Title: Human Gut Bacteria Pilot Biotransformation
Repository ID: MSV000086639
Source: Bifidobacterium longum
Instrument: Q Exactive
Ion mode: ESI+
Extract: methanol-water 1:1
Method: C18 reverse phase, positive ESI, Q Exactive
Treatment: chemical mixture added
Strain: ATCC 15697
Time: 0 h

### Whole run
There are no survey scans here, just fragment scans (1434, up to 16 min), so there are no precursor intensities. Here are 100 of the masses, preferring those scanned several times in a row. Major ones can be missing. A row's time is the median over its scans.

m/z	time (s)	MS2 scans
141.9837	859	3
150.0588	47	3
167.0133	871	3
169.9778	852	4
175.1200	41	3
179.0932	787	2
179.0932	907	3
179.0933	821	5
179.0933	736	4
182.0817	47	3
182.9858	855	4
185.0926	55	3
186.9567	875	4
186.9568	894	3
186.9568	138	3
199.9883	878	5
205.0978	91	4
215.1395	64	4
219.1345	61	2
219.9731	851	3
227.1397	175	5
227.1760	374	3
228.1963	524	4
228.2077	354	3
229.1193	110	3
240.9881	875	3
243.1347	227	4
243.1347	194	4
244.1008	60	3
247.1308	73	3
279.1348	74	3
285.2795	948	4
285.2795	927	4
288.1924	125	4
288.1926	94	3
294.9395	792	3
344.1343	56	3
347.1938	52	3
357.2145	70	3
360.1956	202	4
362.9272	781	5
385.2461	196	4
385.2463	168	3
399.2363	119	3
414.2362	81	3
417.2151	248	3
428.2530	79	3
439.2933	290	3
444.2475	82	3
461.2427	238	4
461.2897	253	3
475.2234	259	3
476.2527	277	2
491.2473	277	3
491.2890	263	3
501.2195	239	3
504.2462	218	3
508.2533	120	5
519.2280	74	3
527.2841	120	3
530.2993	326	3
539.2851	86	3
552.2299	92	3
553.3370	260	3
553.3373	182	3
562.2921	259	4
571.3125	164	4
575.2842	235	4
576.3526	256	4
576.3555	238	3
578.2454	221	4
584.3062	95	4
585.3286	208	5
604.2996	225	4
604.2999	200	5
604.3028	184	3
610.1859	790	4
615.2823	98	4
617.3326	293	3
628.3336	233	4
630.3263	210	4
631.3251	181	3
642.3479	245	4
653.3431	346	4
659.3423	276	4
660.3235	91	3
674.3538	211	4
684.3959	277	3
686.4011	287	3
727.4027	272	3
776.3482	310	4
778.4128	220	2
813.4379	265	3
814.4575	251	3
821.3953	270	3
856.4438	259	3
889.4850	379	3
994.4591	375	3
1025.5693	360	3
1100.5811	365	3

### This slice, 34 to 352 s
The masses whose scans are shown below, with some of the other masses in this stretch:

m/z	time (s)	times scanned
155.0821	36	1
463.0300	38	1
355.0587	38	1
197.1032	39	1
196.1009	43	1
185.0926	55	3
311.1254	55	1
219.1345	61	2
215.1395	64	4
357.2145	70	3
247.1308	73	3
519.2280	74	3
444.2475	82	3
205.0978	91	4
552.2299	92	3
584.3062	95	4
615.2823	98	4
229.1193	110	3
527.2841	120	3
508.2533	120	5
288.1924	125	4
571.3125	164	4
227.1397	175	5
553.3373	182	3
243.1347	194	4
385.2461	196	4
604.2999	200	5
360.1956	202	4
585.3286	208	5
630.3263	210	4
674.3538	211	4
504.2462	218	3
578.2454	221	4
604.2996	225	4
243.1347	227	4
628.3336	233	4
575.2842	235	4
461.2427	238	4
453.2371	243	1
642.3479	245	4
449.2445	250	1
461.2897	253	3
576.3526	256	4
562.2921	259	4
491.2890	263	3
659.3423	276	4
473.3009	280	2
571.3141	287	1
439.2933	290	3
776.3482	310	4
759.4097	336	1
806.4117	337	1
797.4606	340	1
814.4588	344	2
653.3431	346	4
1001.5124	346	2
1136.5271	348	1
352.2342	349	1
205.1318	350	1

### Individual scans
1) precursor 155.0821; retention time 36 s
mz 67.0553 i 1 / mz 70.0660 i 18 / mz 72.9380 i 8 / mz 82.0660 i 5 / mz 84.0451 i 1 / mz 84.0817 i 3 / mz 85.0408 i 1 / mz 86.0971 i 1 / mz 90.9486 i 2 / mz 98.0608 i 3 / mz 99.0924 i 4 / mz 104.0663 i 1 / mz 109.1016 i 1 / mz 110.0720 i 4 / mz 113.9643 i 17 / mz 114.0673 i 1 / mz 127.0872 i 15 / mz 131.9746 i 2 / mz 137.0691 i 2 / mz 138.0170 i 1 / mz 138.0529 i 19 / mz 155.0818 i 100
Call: Composition C7H11N2O2+; not identified further.

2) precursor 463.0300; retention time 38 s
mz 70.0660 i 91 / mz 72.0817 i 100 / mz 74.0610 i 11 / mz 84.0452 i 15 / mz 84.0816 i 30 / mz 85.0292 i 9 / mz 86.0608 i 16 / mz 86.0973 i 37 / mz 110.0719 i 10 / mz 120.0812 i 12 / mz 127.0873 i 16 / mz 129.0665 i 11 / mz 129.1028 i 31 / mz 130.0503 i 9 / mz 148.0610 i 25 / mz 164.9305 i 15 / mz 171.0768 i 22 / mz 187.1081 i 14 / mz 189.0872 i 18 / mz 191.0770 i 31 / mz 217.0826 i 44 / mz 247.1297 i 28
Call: Fragments with one fitting formula: 171.0768 C7H11N2O3+, 148.0610 C5H10NO4+, 130.0503 C5H8NO3+, 129.1028 C6H13N2O+, 129.0665 C5H9N2O2+, 127.0873 C6H11N2O+, 120.0812 C8H10N+, 110.0719 C5H8N3+, 86.0973 C5H12N+, 86.0608 C4H8NO+, 85.0292 C4H5O2+, 84.0816 C5H10N+, 84.0452 C4H6NO+.

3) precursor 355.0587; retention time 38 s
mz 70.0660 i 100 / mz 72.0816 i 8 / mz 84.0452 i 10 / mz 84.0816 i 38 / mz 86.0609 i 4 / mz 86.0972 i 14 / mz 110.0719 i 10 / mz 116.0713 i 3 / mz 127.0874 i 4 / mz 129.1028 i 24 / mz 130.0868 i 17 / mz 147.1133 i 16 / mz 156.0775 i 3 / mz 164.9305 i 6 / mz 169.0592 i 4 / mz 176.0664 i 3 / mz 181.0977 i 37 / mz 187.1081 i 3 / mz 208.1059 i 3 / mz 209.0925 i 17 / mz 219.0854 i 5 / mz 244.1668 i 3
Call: Fragments with one fitting formula: 147.1133 C6H15N2O2+, 130.0868 C6H12NO2+, 129.1028 C6H13N2O+, 110.0719 C5H8N3+, 86.0972 C5H12N+, 84.0816 C5H10N+, 84.0452 C4H6NO+.

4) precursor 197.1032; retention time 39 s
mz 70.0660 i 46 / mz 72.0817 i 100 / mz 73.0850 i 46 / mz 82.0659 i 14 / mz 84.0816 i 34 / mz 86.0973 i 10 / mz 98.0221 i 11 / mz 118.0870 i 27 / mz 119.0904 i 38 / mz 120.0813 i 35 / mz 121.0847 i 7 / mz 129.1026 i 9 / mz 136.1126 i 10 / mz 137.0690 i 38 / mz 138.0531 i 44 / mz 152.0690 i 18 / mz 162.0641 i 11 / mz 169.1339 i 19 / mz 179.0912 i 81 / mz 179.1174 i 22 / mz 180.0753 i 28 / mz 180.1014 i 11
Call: Fragments with one fitting formula: 136.1126 C9H14N+, 129.1026 C6H13N2O+, 120.0813 C8H10N+, 118.0870 C5H12NO2+, 84.0816 C5H10N+, 82.0659 C5H8N+.

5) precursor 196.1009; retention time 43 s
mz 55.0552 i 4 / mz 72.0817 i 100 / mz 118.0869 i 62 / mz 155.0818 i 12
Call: Fragments with one fitting formula: 118.0869 C5H12NO2+.

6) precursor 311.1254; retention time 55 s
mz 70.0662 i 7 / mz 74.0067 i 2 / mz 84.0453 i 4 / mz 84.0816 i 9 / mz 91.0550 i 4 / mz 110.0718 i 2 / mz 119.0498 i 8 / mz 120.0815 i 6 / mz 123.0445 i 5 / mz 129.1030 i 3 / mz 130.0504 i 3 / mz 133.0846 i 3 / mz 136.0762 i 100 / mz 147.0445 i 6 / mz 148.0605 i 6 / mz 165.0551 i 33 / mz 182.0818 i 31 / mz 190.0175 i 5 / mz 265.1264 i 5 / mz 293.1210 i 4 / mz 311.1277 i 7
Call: [M+H]+ of C14H18N2O6; probably alpha-Glutamyl-Tyrosine, NC(CCC(=O)O)C(=O)NC(Cc1ccc(O)cc1)C(=O)O or a near isomer. Likely class: Carboxylic acids and derivatives.
Fragment ions: m/z 70.0662 C4H8N+ | m/z 84.0453 C4H6NO+ | m/z 84.0816 C5H10N+ | m/z 119.0498 C8H7O+ | m/z 120.0815 C8H10N+ | m/z 123.0445 C7H7O2+ | m/z 136.0762 C8H10NO+ | m/z 147.0445 C9H7O2+ | m/z 148.0605 C5H10NO4+ | m/z 165.0551 C9H9O3+ | m/z 182.0818 C9H12NO3+ | m/z 311.1277 C14H19N2O6+ precursor

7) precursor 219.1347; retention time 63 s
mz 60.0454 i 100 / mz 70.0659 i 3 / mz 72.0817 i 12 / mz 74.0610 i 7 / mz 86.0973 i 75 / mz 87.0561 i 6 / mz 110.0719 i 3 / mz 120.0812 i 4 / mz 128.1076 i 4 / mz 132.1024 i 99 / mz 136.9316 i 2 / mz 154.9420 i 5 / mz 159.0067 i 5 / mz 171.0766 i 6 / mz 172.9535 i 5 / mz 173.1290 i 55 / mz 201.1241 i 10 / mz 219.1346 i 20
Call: C9H19N2O4+; most likely C9H18N2O4 as [M+H]+. No structure assigned.
Fragment ions: m/z 60.0454 C2H6NO+ | m/z 72.0817 C4H10N+ | m/z 74.0610 C3H8NO+ | m/z 86.0973 C5H12N+ | m/z 87.0561 C3H7N2O+ | m/z 120.0812 C8H10N+ | m/z 128.1076 C7H14NO+ loss of C2H5NO3 | m/z 132.1024 C6H14NO2+ loss of C3H5NO2 | m/z 171.0766 C7H11N2O3+ | m/z 173.1290 C8H17N2O2+ loss of CH2O2 | m/z 201.1241 C9H17N2O3+ loss of H2O | m/z 219.1346 C9H19N2O4+ precursor

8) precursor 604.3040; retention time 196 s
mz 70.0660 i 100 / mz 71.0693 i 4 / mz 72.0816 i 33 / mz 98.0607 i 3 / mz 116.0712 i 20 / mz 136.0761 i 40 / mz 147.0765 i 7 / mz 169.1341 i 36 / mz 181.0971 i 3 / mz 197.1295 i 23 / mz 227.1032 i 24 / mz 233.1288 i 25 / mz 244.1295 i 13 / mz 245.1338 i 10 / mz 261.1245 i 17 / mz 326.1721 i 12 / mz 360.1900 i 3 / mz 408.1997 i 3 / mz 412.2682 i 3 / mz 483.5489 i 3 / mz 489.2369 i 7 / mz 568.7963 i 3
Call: Fragments with one fitting formula: 169.1341 C9H17N2O+, 136.0761 C8H10NO+, 116.0712 C5H10NO2+.

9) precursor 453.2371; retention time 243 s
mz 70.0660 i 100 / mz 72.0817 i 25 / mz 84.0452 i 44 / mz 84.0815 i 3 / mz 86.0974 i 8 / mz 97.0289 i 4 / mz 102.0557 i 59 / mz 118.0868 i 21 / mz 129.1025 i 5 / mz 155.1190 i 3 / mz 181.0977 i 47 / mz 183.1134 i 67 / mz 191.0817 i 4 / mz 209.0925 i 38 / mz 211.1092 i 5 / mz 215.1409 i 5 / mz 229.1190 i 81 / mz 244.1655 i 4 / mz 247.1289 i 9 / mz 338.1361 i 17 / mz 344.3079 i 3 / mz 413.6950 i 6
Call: Tentative composition C21H33N4O7+.
Fragment ions: m/z 70.0660 C4H8N+ | m/z 72.0817 C4H10N+ | m/z 84.0452 C4H6NO+ | m/z 86.0974 C5H12N+ | m/z 102.0557 C4H8NO2+ | m/z 118.0868 C5H12NO2+ | m/z 129.1025 C6H13N2O+ | m/z 181.0977 C9H13N2O2+ | m/z 183.1134 C9H15N2O2+ | m/z 209.0925 C10H13N2O3+ | m/z 211.1092 C10H15N2O3+ | m/z 215.1409 C10H19N2O3+ | m/z 229.1190 C10H17N2O4+ | m/z 247.1289 C10H19N2O5+ | m/z 338.1361 C15H20N3O6+

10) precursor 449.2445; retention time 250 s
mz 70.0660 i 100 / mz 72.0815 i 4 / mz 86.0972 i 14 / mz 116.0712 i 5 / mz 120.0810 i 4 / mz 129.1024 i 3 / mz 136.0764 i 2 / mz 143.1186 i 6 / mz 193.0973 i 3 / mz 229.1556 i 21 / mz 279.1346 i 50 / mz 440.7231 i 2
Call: Tentative composition C19H37N4O6S+. This ion alone may not settle the call.
Fragment ions: m/z 70.0660 C4H8N+ | m/z 72.0815 C4H10N+ | m/z 86.0972 C5H12N+ | m/z 116.0712 C5H10NO2+ | m/z 120.0810 C8H10N+ | m/z 143.1186 C7H15N2O+ | m/z 229.1556 C11H21N2O3+

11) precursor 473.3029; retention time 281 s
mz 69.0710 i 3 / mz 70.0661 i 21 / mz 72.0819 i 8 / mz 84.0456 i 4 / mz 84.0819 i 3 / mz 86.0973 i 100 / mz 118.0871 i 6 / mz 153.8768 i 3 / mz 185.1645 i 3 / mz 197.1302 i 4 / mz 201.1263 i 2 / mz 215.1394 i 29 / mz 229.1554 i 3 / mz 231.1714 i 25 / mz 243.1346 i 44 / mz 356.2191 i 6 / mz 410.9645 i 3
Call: Fragments with one fitting formula: 118.0871 C5H12NO2+, 86.0973 C5H12N+. Ranked ion formulas (unconfirmed): C27H41N2O5+ 0.33.

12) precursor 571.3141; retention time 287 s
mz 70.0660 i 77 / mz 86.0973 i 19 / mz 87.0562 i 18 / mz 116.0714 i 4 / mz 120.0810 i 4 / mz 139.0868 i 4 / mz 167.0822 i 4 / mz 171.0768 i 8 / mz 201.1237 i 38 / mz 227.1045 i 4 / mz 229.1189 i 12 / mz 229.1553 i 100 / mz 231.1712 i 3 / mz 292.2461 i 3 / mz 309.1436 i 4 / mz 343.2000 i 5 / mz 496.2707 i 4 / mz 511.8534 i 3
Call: Fragments with one fitting formula: 171.0768 C7H11N2O3+, 86.0973 C5H12N+.

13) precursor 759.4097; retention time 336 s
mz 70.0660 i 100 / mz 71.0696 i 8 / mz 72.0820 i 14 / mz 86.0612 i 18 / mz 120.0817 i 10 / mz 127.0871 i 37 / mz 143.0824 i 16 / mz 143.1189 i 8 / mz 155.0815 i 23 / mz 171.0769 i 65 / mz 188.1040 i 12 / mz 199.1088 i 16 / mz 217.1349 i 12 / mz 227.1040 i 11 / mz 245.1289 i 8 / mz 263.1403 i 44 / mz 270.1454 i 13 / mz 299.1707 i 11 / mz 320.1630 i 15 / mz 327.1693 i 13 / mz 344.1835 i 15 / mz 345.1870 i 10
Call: Fragments with one fitting formula: 171.0769 C7H11N2O3+, 143.1189 C7H15N2O+, 143.0824 C6H11N2O2+, 127.0871 C6H11N2O+, 120.0817 C8H10N+.

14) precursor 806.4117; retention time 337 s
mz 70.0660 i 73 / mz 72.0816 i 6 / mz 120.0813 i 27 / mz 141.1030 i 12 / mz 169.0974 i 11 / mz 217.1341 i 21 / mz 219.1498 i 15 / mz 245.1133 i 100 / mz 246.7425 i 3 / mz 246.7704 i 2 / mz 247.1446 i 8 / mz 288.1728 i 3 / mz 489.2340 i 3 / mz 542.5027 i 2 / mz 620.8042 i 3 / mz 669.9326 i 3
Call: [M+H]+ of C41H55N7O10; probably CC(NC(=O)C(NC(=O)C(N)Cc1ccccc1)C(C)C)C(=O)N1CCCC1C(=O)NC(Cc1ccccc1)C(=O)N1CCCC1C(=O)NC(CCC(=O)O)C(=O)O or a near isomer.
Fragment ions: m/z 70.0660 C4H8N+ | m/z 72.0816 C4H10N+ | m/z 120.0813 C8H10N+ | m/z 141.1030 C7H13N2O+ | m/z 169.0974 C8H13N2O2+ | m/z 217.1341 C13H17N2O+ | m/z 219.1498 C13H19N2O+ | m/z 245.1133 C10H17N2O5+ | m/z 247.1446 C14H19N2O2+

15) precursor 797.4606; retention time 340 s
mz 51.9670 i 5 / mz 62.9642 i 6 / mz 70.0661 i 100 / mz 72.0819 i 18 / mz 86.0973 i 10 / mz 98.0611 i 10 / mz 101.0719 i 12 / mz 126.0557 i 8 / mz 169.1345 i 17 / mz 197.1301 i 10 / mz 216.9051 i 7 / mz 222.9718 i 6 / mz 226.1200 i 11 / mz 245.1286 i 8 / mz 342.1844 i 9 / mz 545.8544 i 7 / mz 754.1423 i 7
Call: C40H61N8O9+; most likely C40H60N8O9 as [M+H]+. No structure assigned.
Chance of each structure for C40H60N8O9 [M+H]+: 48% CC(C)CC(NC(=O)C(Cc1ccccc1)NC(=O)C1CCCN1C(=O)C1CCCN1C(=O)C(N)C(C)C)C(=O)NC(CCC(N)=O)C(=O)N1CCCC1C(=O)O | 52% something else
Fragment ions: m/z 70.0661 C4H8N+ | m/z 72.0819 C4H10N+ | m/z 86.0973 C5H12N+ | m/z 98.0611 C5H8NO+ | m/z 101.0719 C4H9N2O+ | m/z 126.0557 C6H8NO2+ | m/z 169.1345 C9H17N2O+ | m/z 197.1301 C10H17N2O2+ | m/z 226.1200 C10H16N3O3+ | m/z 245.1286 C14H17N2O2+

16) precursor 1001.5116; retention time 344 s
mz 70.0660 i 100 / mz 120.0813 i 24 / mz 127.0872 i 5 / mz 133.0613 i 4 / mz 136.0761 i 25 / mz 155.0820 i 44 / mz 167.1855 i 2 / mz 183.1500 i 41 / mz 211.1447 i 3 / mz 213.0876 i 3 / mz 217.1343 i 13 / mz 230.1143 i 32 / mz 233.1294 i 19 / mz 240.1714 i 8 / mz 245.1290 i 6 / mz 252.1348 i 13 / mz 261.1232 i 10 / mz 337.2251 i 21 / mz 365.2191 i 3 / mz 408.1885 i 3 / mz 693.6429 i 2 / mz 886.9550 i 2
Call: [M+H]+ of C50H68N10O12; a weak lead is CCC(C)C(NC(=O)C1CCCN1C(=O)CNC(=O)C1CCCN1C(=O)C(Cc1ccccc1)NC(=O)C1CCCN1C(=O)C(N)Cc1ccc(O)cc1)C(=O)N1CCCC1C(=O)NC(CC(N)=O)C(=O)O or something close to it.
Chance of each structure for C50H68N10O12 [M+H]+: 41% CCC(C)C(NC(=O)C1CCCN1C(=O)CNC(=O)C1CCCN1C(=O)C(Cc1ccccc1)NC(=O)C1CCCN1C(=O)C(N)Cc1ccc(O)cc1)C(=O)N1CCCC1C(=O)NC(CC(N)=O)C(=O)O | 59% something else
Fragment ions: m/z 70.0660 C4H8N+ | m/z 120.0813 C8H10N+ | m/z 127.0872 C6H11N2O+ | m/z 136.0761 C8H10NO+ | m/z 155.0820 C7H11N2O2+ | m/z 183.1500 C10H19N2O+ | m/z 217.1343 C13H17N2O+ | m/z 230.1143 C9H16N3O4+ | m/z 233.1294 C13H17N2O2+ | m/z 240.1714 C12H22N3O2+ | m/z 245.1290 C14H17N2O2+ | m/z 252.1348 C12H18N3O3+ | m/z 337.2251 C17H29N4O3+

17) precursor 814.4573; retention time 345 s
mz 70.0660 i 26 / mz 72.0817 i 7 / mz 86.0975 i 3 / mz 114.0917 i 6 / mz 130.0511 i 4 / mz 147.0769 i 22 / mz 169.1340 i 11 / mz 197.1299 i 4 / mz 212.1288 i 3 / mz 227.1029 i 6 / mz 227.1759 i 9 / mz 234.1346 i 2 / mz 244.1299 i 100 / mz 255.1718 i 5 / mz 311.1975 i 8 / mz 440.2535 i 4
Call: Tentative composition C37H64N7O13+.
Fragment ions: m/z 70.0660 C4H8N+ | m/z 72.0817 C4H10N+ | m/z 114.0917 C6H12NO+ | m/z 147.0769 C5H11N2O3+ | m/z 169.1340 C9H17N2O+ | m/z 197.1299 C10H17N2O2+ | m/z 227.1029 C10H15N2O4+ | m/z 227.1759 C12H23N2O2+ | m/z 244.1299 C10H18N3O4+ | m/z 255.1718 C13H23N2O3+ | m/z 311.1975 C16H27N2O4+

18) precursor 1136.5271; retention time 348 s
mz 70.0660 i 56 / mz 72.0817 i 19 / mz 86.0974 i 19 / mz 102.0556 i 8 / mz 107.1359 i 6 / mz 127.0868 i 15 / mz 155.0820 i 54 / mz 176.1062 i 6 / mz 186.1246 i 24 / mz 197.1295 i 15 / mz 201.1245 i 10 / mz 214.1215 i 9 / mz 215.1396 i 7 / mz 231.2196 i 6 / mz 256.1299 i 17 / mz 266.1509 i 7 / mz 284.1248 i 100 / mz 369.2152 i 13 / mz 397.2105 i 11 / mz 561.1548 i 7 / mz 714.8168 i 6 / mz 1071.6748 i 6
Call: Fragments with one fitting formula: 155.0820 C7H11N2O2+, 127.0868 C6H11N2O+, 102.0556 C4H8NO2+.

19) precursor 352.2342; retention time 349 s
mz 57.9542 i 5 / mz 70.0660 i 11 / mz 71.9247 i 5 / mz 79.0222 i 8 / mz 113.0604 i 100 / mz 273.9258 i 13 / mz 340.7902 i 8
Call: Tentative composition C16H34NO7+.
Fragment ions: m/z 70.0660 C4H8N+ | m/z 113.0604 C6H9O2+

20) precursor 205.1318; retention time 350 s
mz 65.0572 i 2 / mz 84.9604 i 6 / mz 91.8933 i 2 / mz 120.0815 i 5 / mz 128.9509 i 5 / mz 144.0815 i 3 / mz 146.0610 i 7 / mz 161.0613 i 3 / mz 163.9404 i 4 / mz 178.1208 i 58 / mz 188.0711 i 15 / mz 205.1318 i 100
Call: Tentative composition C10H18N2NaO+.
Fragment ions: m/z 120.0815 C8H10N+ | m/z 178.1208 C9H17NNaO+ loss of HCN | m/z 205.1318 C10H18N2NaO+ precursor

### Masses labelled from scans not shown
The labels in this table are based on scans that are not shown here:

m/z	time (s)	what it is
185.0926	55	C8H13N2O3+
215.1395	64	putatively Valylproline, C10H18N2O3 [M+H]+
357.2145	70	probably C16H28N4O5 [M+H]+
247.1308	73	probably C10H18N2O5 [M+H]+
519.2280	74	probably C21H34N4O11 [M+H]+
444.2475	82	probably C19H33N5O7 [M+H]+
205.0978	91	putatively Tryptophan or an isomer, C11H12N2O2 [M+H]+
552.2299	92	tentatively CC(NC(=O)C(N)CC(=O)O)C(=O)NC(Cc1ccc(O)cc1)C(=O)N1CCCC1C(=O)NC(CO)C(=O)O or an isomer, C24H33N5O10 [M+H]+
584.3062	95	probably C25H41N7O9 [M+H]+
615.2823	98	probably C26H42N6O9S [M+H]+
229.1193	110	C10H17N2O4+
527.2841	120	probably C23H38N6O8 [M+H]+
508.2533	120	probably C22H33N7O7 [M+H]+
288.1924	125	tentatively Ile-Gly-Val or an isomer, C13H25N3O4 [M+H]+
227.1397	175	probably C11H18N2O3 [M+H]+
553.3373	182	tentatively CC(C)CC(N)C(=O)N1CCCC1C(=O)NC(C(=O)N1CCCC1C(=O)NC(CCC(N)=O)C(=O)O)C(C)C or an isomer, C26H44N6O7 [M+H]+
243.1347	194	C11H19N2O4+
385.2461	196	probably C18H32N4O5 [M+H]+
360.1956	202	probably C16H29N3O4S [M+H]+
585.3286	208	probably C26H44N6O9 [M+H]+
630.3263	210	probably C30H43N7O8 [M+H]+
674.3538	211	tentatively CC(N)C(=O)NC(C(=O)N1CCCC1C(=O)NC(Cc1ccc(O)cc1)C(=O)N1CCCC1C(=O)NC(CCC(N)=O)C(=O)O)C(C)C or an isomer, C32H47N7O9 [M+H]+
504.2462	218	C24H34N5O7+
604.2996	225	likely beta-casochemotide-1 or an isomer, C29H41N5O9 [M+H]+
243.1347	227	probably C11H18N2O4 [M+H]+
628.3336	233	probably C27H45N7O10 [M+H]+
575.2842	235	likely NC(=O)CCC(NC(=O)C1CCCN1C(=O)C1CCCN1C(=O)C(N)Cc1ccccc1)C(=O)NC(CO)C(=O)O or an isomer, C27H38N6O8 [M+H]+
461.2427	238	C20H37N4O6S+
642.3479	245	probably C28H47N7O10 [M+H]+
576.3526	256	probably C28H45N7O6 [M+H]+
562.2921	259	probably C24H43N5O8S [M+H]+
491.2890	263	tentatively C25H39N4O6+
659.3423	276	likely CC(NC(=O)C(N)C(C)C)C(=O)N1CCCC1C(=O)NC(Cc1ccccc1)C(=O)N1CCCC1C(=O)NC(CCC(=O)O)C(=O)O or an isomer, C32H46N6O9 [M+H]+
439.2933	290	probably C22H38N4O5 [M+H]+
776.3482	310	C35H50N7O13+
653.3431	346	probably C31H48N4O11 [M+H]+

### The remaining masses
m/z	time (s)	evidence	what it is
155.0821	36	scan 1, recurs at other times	probably C7H11N2O2+ (perhaps background, or a peak's tail)
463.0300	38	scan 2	unassigned
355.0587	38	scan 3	unassigned
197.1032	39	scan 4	unassigned
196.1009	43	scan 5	unassigned
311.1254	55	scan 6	likely alpha-Glutamyl-Tyrosine or an isomer, C14H18N2O6 [M+H]+
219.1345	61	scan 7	probably C9H18N2O4 [M+H]+
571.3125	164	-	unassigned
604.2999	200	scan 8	unassigned
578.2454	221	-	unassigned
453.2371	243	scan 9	tentatively C21H33N4O7+
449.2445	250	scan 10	tentatively C19H37N4O6S+
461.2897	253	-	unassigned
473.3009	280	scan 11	unassigned
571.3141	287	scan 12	unassigned
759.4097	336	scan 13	unassigned
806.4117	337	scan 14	likely CC(NC(=O)C(NC(=O)C(N)Cc1ccccc1)C(C)C)C(=O)N1CCCC1C(=O)NC(Cc1ccccc1)C(=O)N1CCCC1C(=O)NC(CCC(=O)O)C(=O)O or an isomer, C41H55N7O10 [M+H]+
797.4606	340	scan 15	probably C40H60N8O9 [M+H]+
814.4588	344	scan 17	tentatively C37H64N7O13+
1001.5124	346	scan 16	tentatively CCC(C)C(NC(=O)C1CCCN1C(=O)CNC(=O)C1CCCN1C(=O)C(Cc1ccccc1)NC(=O)C1CCCN1C(=O)C(N)Cc1ccc(O)cc1)C(=O)N1CCCC1C(=O)NC(CC(N)=O)C(=O)O or an isomer, C50H68N10O12 [M+H]+
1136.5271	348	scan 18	unassigned
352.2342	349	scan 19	tentatively C16H34NO7+
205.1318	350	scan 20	tentatively C10H18N2NaO+